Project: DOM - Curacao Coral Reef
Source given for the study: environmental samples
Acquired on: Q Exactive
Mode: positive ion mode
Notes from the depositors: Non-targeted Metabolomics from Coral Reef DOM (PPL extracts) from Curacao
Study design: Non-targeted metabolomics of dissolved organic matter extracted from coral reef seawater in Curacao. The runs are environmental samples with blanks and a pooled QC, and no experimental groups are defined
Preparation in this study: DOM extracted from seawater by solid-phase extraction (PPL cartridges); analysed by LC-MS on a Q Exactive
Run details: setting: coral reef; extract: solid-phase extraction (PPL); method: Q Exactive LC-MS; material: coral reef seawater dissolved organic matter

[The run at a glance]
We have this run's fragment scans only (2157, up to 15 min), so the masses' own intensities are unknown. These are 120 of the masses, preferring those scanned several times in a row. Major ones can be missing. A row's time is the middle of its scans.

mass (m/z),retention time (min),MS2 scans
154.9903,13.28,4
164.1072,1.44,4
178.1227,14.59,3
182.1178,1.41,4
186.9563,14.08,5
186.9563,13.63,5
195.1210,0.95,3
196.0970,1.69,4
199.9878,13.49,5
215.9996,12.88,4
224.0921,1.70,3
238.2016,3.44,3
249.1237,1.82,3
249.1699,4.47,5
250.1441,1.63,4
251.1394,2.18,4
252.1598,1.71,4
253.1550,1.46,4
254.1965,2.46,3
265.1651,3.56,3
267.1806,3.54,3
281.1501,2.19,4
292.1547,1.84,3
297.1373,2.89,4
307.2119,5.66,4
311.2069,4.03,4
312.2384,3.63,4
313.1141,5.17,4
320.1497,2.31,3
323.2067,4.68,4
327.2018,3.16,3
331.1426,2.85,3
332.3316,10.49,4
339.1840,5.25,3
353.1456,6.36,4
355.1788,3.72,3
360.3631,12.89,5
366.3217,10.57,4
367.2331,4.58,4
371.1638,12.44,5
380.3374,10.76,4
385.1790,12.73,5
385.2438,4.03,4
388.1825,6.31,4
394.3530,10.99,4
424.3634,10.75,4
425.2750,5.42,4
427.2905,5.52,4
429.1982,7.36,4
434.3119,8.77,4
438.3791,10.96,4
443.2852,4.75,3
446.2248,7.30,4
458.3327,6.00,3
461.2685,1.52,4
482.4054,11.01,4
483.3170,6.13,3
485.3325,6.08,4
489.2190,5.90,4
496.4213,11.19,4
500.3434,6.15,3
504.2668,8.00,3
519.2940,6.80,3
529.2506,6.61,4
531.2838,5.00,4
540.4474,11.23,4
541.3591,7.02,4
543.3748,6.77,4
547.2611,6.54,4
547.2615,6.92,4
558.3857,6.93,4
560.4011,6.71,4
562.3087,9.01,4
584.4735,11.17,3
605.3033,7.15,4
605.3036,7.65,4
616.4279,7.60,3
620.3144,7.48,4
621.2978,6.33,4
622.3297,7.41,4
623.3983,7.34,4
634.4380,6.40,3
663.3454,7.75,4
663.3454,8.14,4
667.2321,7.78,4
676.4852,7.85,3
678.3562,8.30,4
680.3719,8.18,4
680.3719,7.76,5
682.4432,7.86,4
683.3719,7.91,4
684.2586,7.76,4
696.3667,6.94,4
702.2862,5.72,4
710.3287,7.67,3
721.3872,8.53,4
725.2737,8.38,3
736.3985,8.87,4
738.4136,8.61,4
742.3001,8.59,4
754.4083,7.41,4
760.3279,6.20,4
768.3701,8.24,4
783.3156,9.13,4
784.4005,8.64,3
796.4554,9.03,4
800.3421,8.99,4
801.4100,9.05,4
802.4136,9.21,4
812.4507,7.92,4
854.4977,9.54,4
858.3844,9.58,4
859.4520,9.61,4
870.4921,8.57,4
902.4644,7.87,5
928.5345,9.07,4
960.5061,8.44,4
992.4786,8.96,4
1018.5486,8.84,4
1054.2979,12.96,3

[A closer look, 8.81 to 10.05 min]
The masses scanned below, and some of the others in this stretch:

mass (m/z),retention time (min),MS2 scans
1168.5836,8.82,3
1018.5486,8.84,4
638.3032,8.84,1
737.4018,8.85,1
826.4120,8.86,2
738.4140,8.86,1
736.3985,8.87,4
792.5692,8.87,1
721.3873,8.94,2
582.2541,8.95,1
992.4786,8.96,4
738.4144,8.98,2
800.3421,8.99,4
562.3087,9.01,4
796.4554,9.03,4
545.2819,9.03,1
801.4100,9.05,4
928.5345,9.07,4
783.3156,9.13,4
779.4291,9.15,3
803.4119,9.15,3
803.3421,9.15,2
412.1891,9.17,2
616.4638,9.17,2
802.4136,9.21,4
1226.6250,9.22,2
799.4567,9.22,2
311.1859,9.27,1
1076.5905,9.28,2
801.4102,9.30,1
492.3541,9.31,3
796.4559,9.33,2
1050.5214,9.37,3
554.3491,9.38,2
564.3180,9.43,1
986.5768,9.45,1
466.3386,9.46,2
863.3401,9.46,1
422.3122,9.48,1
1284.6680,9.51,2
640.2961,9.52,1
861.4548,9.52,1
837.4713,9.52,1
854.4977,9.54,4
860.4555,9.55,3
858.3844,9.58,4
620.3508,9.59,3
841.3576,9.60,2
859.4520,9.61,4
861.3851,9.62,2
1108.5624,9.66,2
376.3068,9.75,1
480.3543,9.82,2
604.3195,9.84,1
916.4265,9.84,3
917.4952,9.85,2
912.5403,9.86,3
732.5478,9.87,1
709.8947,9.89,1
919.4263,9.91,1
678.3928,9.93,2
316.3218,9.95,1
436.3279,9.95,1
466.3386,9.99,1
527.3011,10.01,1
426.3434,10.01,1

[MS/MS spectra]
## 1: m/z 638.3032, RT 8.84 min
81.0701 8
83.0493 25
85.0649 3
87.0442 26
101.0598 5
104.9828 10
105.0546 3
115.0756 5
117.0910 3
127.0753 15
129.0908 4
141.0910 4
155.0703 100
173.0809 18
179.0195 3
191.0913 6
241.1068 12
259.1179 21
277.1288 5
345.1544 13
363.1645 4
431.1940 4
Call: Likely CC(O)CC(=O)OC(C)CC(=O)OC(C)CC(=O)OC(C)CC(=O)OC(C)CC(=O)OC(C)CC(=O)OC(C)CC(=O)O (C28H44O15, [M+NH4]+). Class: Carboxylic acids and derivatives.
Peaks: 81.0701: C6H9+ | 83.0493: C5H7O+ | 87.0442: C4H7O2+ | 101.0598: C5H9O2+ | 104.9828: C2HO5+ | 115.0756: C6H11O2+ | 127.0753: C7H11O2+ | 141.0910: C8H13O2+ | 155.0703: C8H11O3+ | 173.0809: C8H13O4+ | 191.0913: C8H15O5+ | 241.1068: C12H17O5+ | 259.1179: C12H19O6+ | 277.1288: C12H21O7+ | 345.1544: C16H25O8+
Ranked candidates for C28H44O15 [M+NH4]+: CC(O)CC(=O)OC(C)CC(=O)OC(C)CC(=O)OC(C)CC(=O)OC(C)CC(=O)OC(C)CC(=O)OC(C)CC(=O)O, p=72% | none of these, p=28%

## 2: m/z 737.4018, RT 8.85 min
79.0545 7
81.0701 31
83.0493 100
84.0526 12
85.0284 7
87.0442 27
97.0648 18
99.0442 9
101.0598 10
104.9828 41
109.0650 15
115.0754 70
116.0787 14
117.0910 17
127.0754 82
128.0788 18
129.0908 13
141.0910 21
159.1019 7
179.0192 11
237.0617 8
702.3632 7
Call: Small ions: 159.1019 C8H15O3+, 141.0910 C8H13O2+, 129.0908 C7H13O2+, 127.0754 C7H11O2+, 117.0910 C6H13O2+, 115.0754 C6H11O2+, 109.0650 C7H9O+, 101.0598 C5H9O2+, 99.0442 C5H7O2+, 97.0648 C6H9O+, 87.0442 C4H7O2+, 85.0284 C4H5O2+, 83.0493 C5H7O+, 81.0701 C6H9+, 79.0545 C6H7+. Tentative formulas, best first: C41H57N2O10+ 0.34.

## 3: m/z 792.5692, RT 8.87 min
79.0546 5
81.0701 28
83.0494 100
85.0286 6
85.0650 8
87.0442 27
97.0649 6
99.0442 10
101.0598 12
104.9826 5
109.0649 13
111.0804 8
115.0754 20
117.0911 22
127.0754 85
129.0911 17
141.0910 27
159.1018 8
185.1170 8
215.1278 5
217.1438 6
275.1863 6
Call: Small ions: 159.1018 C8H15O3+, 141.0910 C8H13O2+, 129.0911 C7H13O2+, 127.0754 C7H11O2+, 117.0911 C6H13O2+, 115.0754 C6H11O2+, 111.0804 C7H11O+, 109.0649 C7H9O+, 101.0598 C5H9O2+, 99.0442 C5H7O2+, 97.0649 C6H9O+, 87.0442 C4H7O2+, 85.0650 C5H9O+, 85.0286 C4H5O2+, 83.0494 C5H7O+, 81.0701 C6H9+.

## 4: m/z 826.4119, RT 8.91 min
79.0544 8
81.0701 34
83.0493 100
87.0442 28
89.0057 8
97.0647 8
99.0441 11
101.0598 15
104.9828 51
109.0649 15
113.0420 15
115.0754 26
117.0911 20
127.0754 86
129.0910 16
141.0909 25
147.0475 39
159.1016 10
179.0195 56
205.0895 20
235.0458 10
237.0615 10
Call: Small ions: 159.1016 C8H15O3+, 141.0909 C8H13O2+, 129.0910 C7H13O2+, 127.0754 C7H11O2+, 117.0911 C6H13O2+, 115.0754 C6H11O2+, 109.0649 C7H9O+, 101.0598 C5H9O2+, 99.0441 C5H7O2+, 97.0647 C6H9O+, 87.0442 C4H7O2+, 83.0493 C5H7O+, 81.0701 C6H9+, 79.0544 C6H7+.

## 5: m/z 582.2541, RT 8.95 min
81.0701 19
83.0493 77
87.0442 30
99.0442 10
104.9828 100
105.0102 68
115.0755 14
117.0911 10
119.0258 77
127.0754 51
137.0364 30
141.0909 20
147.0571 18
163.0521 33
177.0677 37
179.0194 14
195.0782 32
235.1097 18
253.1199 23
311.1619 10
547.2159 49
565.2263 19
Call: Precursor loses NH3 to 565.2263, H2O + NH3 to 547.2159. Small ions: 141.0909 C8H13O2+, 127.0754 C7H11O2+, 117.0911 C6H13O2+, 115.0755 C6H11O2+, 99.0442 C5H7O2+, 87.0442 C4H7O2+, 83.0493 C5H7O+, 81.0701 C6H9+.

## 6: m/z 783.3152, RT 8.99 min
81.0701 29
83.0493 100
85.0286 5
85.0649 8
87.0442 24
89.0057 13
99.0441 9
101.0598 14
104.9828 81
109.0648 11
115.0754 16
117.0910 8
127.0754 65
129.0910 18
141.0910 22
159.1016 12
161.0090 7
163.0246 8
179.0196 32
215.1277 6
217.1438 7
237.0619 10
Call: Small ions: 159.1016 C8H15O3+, 141.0910 C8H13O2+, 129.0910 C7H13O2+, 127.0754 C7H11O2+, 117.0910 C6H13O2+, 115.0754 C6H11O2+, 109.0648 C7H9O+, 101.0598 C5H9O2+, 99.0441 C5H7O2+, 87.0442 C4H7O2+, 85.0649 C5H9O+, 85.0286 C4H5O2+, 83.0493 C5H7O+, 81.0701 C6H9+.

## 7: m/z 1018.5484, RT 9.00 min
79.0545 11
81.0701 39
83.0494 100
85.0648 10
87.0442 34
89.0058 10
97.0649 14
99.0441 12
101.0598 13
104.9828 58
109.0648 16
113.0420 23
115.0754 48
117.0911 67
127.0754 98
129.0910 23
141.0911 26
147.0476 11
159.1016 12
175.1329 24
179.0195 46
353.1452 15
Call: Small ions: 159.1016 C8H15O3+, 141.0911 C8H13O2+, 129.0910 C7H13O2+, 127.0754 C7H11O2+, 117.0911 C6H13O2+, 115.0754 C6H11O2+, 109.0648 C7H9O+, 101.0598 C5H9O2+, 99.0441 C5H7O2+, 97.0649 C6H9O+, 87.0442 C4H7O2+, 85.0648 C5H9O+, 83.0494 C5H7O+, 81.0701 C6H9+, 79.0545 C6H7+.

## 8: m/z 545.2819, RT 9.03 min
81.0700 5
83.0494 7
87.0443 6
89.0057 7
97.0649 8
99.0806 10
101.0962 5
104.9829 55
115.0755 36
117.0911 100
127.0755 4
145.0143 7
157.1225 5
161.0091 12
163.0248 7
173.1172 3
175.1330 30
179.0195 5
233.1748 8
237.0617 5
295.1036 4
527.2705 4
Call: Small ions: 117.0911 C6H13O2+, 115.0755 C6H11O2+, 101.0962 C6H13O+, 99.0806 C6H11O+, 97.0649 C6H9O+, 87.0443 C4H7O2+, 83.0494 C5H7O+. Tentative formulas, best first: C24H49O9S2+ 0.17.

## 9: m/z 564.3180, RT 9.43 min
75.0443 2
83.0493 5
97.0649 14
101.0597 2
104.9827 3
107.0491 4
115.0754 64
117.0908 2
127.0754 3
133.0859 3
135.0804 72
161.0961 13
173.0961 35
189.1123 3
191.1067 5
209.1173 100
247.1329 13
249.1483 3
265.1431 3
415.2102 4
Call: Tentative formulas, best first: C30H46NO9+ 0.86. If C30H46NO9+: fragments: 247.1329 C15H19O3+, 209.1173 C12H17O3+, 191.1067 C12H15O2+, 173.0961 C12H13O+, 161.0961 C11H13O+, 135.0804 C9H11O+, 115.0754 C6H11O2+, 107.0491 C7H7O+, 97.0649 C6H9O+, 83.0493 C5H7O+.

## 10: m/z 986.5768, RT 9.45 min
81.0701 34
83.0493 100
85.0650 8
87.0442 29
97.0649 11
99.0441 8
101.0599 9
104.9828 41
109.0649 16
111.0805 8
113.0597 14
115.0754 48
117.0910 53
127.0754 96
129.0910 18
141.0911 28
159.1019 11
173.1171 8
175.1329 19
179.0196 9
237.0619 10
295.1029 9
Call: Small ions: 173.1171 C9H17O3+, 159.1019 C8H15O3+, 141.0911 C8H13O2+, 129.0910 C7H13O2+, 127.0754 C7H11O2+, 117.0910 C6H13O2+, 115.0754 C6H11O2+, 113.0597 C6H9O2+, 111.0805 C7H11O+, 109.0649 C7H9O+, 101.0599 C5H9O2+, 99.0441 C5H7O2+, 97.0649 C6H9O+, 87.0442 C4H7O2+, 85.0650 C5H9O+, 83.0493 C5H7O+, 81.0701 C6H9+.

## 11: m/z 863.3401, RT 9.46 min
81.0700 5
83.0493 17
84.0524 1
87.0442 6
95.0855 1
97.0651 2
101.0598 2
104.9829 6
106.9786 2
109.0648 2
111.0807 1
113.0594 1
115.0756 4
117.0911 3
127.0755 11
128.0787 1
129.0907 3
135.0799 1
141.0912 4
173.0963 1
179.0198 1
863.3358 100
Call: Small ions: 141.0912 C8H13O2+, 129.0907 C7H13O2+, 127.0755 C7H11O2+, 117.0911 C6H13O2+, 115.0756 C6H11O2+, 113.0594 C6H9O2+, 111.0807 C7H11O+, 109.0648 C7H9O+, 101.0598 C5H9O2+, 97.0651 C6H9O+, 95.0855 C7H11+, 87.0442 C4H7O2+, 83.0493 C5H7O+, 81.0700 C6H9+.

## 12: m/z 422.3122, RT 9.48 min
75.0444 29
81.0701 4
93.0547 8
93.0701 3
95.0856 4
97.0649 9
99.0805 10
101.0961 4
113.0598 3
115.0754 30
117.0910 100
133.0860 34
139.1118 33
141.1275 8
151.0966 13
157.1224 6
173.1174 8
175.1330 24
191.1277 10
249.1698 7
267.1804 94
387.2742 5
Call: Ion C21H44NO7+, likely [M+NH4]+ of C21H40O7; structure open.
Peaks: 75.0444: C3H7O2+ | 81.0701: C6H9+ | 93.0547: C3H9O3+ | 95.0856: C7H11+ | 97.0649: C6H9O+ | 99.0805: C6H11O+ | 115.0754: C6H11O2+ | 117.0910: C6H13O2+ | 133.0860: C6H13O3+ | 139.1118: C9H15O+ | 141.1275: C9H17O+ | 151.0966: C6H15O4+ | 157.1224: C9H17O2+ | 173.1174: C9H17O3+ | 175.1330: C9H19O3+ | 191.1277: C9H19O4+ | 249.1698: C12H25O5+ | 267.1804: C12H27O6+ | 387.2742: C21H39O6+ (loss of H2O + NH3)

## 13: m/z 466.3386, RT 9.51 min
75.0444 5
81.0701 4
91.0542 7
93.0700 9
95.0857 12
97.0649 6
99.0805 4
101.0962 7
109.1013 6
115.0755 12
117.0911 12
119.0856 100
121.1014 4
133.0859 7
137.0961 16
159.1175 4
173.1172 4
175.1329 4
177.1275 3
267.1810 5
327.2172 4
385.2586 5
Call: Ion C23H48NO8+, likely [M+NH4]+ of C23H44O8; structure open. A better scan would help confirm this.
Peaks: 75.0444: C3H7O2+ | 91.0542: C7H7+ | 93.0700: C7H9+ | 95.0857: C7H11+ | 97.0649: C6H9O+ | 101.0962: C6H13O+ | 109.1013: C8H13+ | 115.0755: C6H11O2+ | 117.0911: C6H13O2+ | 119.0856: C9H11+ | 133.0859: C6H13O3+ | 137.0961: C9H13O+ | 159.1175: C12H15+ | 267.1810: C12H27O6+ | 385.2586: C21H37O6+

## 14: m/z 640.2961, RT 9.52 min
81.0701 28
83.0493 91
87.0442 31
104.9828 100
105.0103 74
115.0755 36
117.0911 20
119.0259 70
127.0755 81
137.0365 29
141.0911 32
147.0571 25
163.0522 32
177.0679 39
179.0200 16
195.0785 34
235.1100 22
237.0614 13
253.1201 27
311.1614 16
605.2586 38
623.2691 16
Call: Precursor loses NH3 to 623.2691, H2O + NH3 to 605.2586. Small ions: 141.0911 C8H13O2+, 127.0755 C7H11O2+, 117.0911 C6H13O2+, 115.0755 C6H11O2+, 87.0442 C4H7O2+, 83.0493 C5H7O+, 81.0701 C6H9+.

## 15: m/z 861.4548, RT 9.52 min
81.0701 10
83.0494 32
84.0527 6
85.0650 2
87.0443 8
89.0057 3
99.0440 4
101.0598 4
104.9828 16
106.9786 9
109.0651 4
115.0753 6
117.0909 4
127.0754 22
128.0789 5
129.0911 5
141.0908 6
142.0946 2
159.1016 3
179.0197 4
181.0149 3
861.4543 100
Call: Small ions: 159.1016 C8H15O3+, 141.0908 C8H13O2+, 129.0911 C7H13O2+, 127.0754 C7H11O2+, 117.0909 C6H13O2+, 115.0753 C6H11O2+, 109.0651 C7H9O+, 101.0598 C5H9O2+, 99.0440 C5H7O2+, 87.0443 C4H7O2+, 85.0650 C5H9O+, 83.0494 C5H7O+, 81.0701 C6H9+.

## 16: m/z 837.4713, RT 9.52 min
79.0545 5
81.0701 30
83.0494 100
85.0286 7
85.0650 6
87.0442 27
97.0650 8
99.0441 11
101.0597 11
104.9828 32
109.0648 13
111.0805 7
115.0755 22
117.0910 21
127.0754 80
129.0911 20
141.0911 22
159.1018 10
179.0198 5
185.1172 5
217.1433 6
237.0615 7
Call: Small ions: 159.1018 C8H15O3+, 141.0911 C8H13O2+, 129.0911 C7H13O2+, 127.0754 C7H11O2+, 117.0910 C6H13O2+, 115.0755 C6H11O2+, 111.0805 C7H11O+, 109.0648 C7H9O+, 101.0597 C5H9O2+, 99.0441 C5H7O2+, 97.0650 C6H9O+, 87.0442 C4H7O2+, 85.0650 C5H9O+, 85.0286 C4H5O2+, 83.0494 C5H7O+, 81.0701 C6H9+, 79.0545 C6H7+.

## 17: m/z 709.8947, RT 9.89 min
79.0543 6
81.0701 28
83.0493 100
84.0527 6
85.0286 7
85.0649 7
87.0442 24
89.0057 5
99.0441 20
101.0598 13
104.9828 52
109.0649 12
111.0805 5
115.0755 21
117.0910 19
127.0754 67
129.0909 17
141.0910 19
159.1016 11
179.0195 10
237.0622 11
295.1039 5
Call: Small ions: 159.1016 C8H15O3+, 141.0910 C8H13O2+, 129.0909 C7H13O2+, 127.0754 C7H11O2+, 117.0910 C6H13O2+, 115.0755 C6H11O2+, 109.0649 C7H9O+, 101.0598 C5H9O2+, 99.0441 C5H7O2+, 87.0442 C4H7O2+, 85.0649 C5H9O+, 85.0286 C4H5O2+, 83.0493 C5H7O+, 81.0701 C6H9+, 79.0543 C6H7+.

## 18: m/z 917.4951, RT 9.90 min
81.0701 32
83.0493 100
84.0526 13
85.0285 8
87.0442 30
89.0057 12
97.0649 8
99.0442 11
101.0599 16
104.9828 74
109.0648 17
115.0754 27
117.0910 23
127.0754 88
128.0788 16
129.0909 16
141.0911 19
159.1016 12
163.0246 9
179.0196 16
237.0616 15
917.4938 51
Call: Small ions: 159.1016 C8H15O3+, 141.0911 C8H13O2+, 129.0909 C7H13O2+, 127.0754 C7H11O2+, 117.0910 C6H13O2+, 115.0754 C6H11O2+, 109.0648 C7H9O+, 101.0599 C5H9O2+, 99.0442 C5H7O2+, 97.0649 C6H9O+, 87.0442 C4H7O2+, 85.0285 C4H5O2+, 83.0493 C5H7O+, 81.0701 C6H9+.

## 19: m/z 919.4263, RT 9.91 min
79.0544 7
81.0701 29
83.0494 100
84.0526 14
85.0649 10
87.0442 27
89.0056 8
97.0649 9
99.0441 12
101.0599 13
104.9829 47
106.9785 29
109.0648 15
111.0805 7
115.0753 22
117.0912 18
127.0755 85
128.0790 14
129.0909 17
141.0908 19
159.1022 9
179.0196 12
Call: Small ions: 159.1022 C8H15O3+, 141.0908 C8H13O2+, 129.0909 C7H13O2+, 127.0755 C7H11O2+, 117.0912 C6H13O2+, 115.0753 C6H11O2+, 111.0805 C7H11O+, 109.0648 C7H9O+, 101.0599 C5H9O2+, 99.0441 C5H7O2+, 97.0649 C6H9O+, 87.0442 C4H7O2+, 85.0649 C5H9O+, 83.0494 C5H7O+, 81.0701 C6H9+, 79.0544 C6H7+.

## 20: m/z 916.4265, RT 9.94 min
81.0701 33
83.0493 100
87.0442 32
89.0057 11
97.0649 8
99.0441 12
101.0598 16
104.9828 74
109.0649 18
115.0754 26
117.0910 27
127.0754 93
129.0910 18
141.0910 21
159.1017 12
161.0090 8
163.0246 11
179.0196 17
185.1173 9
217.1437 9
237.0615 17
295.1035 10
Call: Small ions: 159.1017 C8H15O3+, 141.0910 C8H13O2+, 129.0910 C7H13O2+, 127.0754 C7H11O2+, 117.0910 C6H13O2+, 115.0754 C6H11O2+, 109.0649 C7H9O+, 101.0598 C5H9O2+, 99.0441 C5H7O2+, 97.0649 C6H9O+, 87.0442 C4H7O2+, 83.0493 C5H7O+, 81.0701 C6H9+.

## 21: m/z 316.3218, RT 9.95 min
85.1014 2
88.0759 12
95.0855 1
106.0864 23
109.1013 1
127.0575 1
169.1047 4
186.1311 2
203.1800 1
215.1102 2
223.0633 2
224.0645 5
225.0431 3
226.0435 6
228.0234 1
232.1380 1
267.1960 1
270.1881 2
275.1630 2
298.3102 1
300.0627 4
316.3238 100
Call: Tentative formulas, best first: C19H42NO2+ 0.62. The first would be C19H41NO2 as [M+H]+. If C19H42NO2+: peaks explained: 298.3102 C19H40NO+, 106.0864 C4H12NO2+, 88.0759 C4H10NO+, 85.1014 C6H13+.

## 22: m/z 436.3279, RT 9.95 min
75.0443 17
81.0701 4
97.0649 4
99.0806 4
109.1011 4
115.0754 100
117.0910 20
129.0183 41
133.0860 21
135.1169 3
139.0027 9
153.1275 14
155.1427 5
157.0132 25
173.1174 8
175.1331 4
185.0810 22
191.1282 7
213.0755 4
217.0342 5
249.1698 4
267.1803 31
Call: Best ion formula, uncertain: C22H46NO7+.
Peaks: 75.0443: C3H7O2+ | 97.0649: C6H9O+ | 99.0806: C6H11O+ | 115.0754: C6H11O2+ | 117.0910: C6H13O2+ | 129.0183: C5H5O4+ | 133.0860: C6H13O3+ | 153.1275: C10H17O+ | 155.1427: C10H19O+ | 157.0132: C6H5O5+ | 173.1174: C9H17O3+ | 175.1331: C9H19O3+ | 185.0810: C9H13O4+ | 191.1282: C9H19O4+ | 213.0755: C10H13O5+ | 267.1803: C12H27O6+

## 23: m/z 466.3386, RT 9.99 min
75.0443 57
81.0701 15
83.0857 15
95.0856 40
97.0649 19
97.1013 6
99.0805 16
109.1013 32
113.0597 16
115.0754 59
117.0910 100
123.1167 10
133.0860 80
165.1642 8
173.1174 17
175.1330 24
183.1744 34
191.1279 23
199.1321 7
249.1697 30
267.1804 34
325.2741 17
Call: Ion C23H48NO8+, likely [M+NH4]+ of C23H44O8; structure open.
Peaks: 75.0443: C3H7O2+ | 81.0701: C6H9+ | 83.0857: C6H11+ | 95.0856: C7H11+ | 97.0649: C6H9O+ | 97.1013: C7H13+ | 99.0805: C6H11O+ | 109.1013: C8H13+ | 113.0597: C6H9O2+ | 115.0754: C6H11O2+ | 117.0910: C6H13O2+ | 123.1167: C9H15+ | 133.0860: C6H13O3+ | 165.1642: C12H21+ | 173.1174: C9H17O3+ | 175.1330: C9H19O3+ | 183.1744: C12H23O+ | 191.1279: C9H19O4+ | 199.1321: C11H19O3+ | 249.1697: C12H25O5+ | 267.1804: C12H27O6+ | 325.2741: C20H37O3+

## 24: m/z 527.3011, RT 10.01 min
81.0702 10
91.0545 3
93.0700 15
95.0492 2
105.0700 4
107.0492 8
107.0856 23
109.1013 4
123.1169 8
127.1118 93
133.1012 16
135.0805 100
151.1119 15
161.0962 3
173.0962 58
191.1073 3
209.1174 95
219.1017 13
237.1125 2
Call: Best ion formula, uncertain: C31H43O7+.
Peaks: 81.0702: C6H9+ | 93.0700: C7H9+ | 107.0492: C7H7O+ | 107.0856: C8H11+ | 109.1013: C8H13+ | 123.1169: C9H15+ | 127.1118: C8H15O+ | 133.1012: C10H13+ | 135.0805: C9H11O+ | 151.1119: C10H15O+ | 173.0962: C12H13O+ | 209.1174: C12H17O3+ | 219.1017: C13H15O3+

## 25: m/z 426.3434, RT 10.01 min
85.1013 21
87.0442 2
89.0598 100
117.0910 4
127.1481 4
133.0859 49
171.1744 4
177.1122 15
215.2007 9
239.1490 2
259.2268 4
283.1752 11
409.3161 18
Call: [M+NH4]+ of C21H44O7; best candidate, uncertain: CCCCCCCCCOCCOCCOCCOCCOCCOCCO. Class: Organooxygen compounds.
Peaks: 85.1013: C6H13+ | 89.0598: C4H9O2+ | 133.0859: C6H13O3+ | 171.1744: C11H23O+ | 177.1122: C8H17O4+ | 215.2007: C13H27O2+ | 283.1752: C12H27O7+ | 409.3161: C21H45O7+ (loss of NH3)
Ranked candidates for C21H44O7 [M+NH4]+: CCCCCCCCCOCCOCCOCCOCCOCCOCCO, p=66% | none of these, p=34%

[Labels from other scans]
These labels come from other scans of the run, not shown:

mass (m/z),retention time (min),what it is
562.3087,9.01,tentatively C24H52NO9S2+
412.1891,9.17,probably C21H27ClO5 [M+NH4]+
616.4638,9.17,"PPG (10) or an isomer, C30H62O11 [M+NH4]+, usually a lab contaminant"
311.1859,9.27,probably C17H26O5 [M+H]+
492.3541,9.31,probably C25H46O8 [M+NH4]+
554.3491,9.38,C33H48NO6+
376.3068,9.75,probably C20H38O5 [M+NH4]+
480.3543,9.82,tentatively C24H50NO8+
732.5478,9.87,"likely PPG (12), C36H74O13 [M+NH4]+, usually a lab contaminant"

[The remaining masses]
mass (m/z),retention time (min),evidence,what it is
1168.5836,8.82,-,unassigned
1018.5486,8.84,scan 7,unassigned
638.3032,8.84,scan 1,"likely CC(O)CC(=O)OC(C)CC(=O)OC(C)CC(=O)OC(C)CC(=O)OC(C)CC(=O)OC(C)CC(=O)OC(C)CC(=O)O, C28H44O15 [M+NH4]+, usually a lab contaminant"
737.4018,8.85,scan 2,unassigned
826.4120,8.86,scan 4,unassigned
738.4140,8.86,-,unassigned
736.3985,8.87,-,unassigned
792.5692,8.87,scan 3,unassigned
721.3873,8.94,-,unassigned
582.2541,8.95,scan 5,unassigned
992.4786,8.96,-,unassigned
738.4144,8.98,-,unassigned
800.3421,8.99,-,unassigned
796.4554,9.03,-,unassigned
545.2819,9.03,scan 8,unassigned
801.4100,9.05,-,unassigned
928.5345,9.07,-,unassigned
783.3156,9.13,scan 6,unassigned
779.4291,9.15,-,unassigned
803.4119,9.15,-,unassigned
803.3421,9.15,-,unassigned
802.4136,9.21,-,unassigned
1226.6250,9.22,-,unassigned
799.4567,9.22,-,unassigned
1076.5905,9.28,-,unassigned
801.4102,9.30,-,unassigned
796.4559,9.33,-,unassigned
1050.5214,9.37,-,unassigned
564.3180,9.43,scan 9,unassigned
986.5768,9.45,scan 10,unassigned
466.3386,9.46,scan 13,probably C23H44O8 [M+NH4]+
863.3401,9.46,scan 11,unassigned
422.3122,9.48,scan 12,probably C21H40O7 [M+NH4]+
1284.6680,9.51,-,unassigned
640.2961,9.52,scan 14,unassigned
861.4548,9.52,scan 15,unassigned
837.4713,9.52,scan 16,unassigned
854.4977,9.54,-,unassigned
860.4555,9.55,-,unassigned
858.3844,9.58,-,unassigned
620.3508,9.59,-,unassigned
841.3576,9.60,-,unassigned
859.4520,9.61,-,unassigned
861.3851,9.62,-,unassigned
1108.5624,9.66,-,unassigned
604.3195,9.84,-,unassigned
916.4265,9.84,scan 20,unassigned
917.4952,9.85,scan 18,unassigned
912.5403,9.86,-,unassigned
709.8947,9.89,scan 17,unassigned
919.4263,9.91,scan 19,unassigned
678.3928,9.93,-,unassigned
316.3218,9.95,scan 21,unassigned
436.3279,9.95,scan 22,tentatively C22H46NO7+
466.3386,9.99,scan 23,probably C23H44O8 [M+NH4]+
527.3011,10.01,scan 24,tentatively C31H43O7+
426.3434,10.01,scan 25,"tentatively CCCCCCCCCOCCOCCOCCOCCOCCOCCO, C21H44O7 [M+NH4]+, usually a lab contaminant"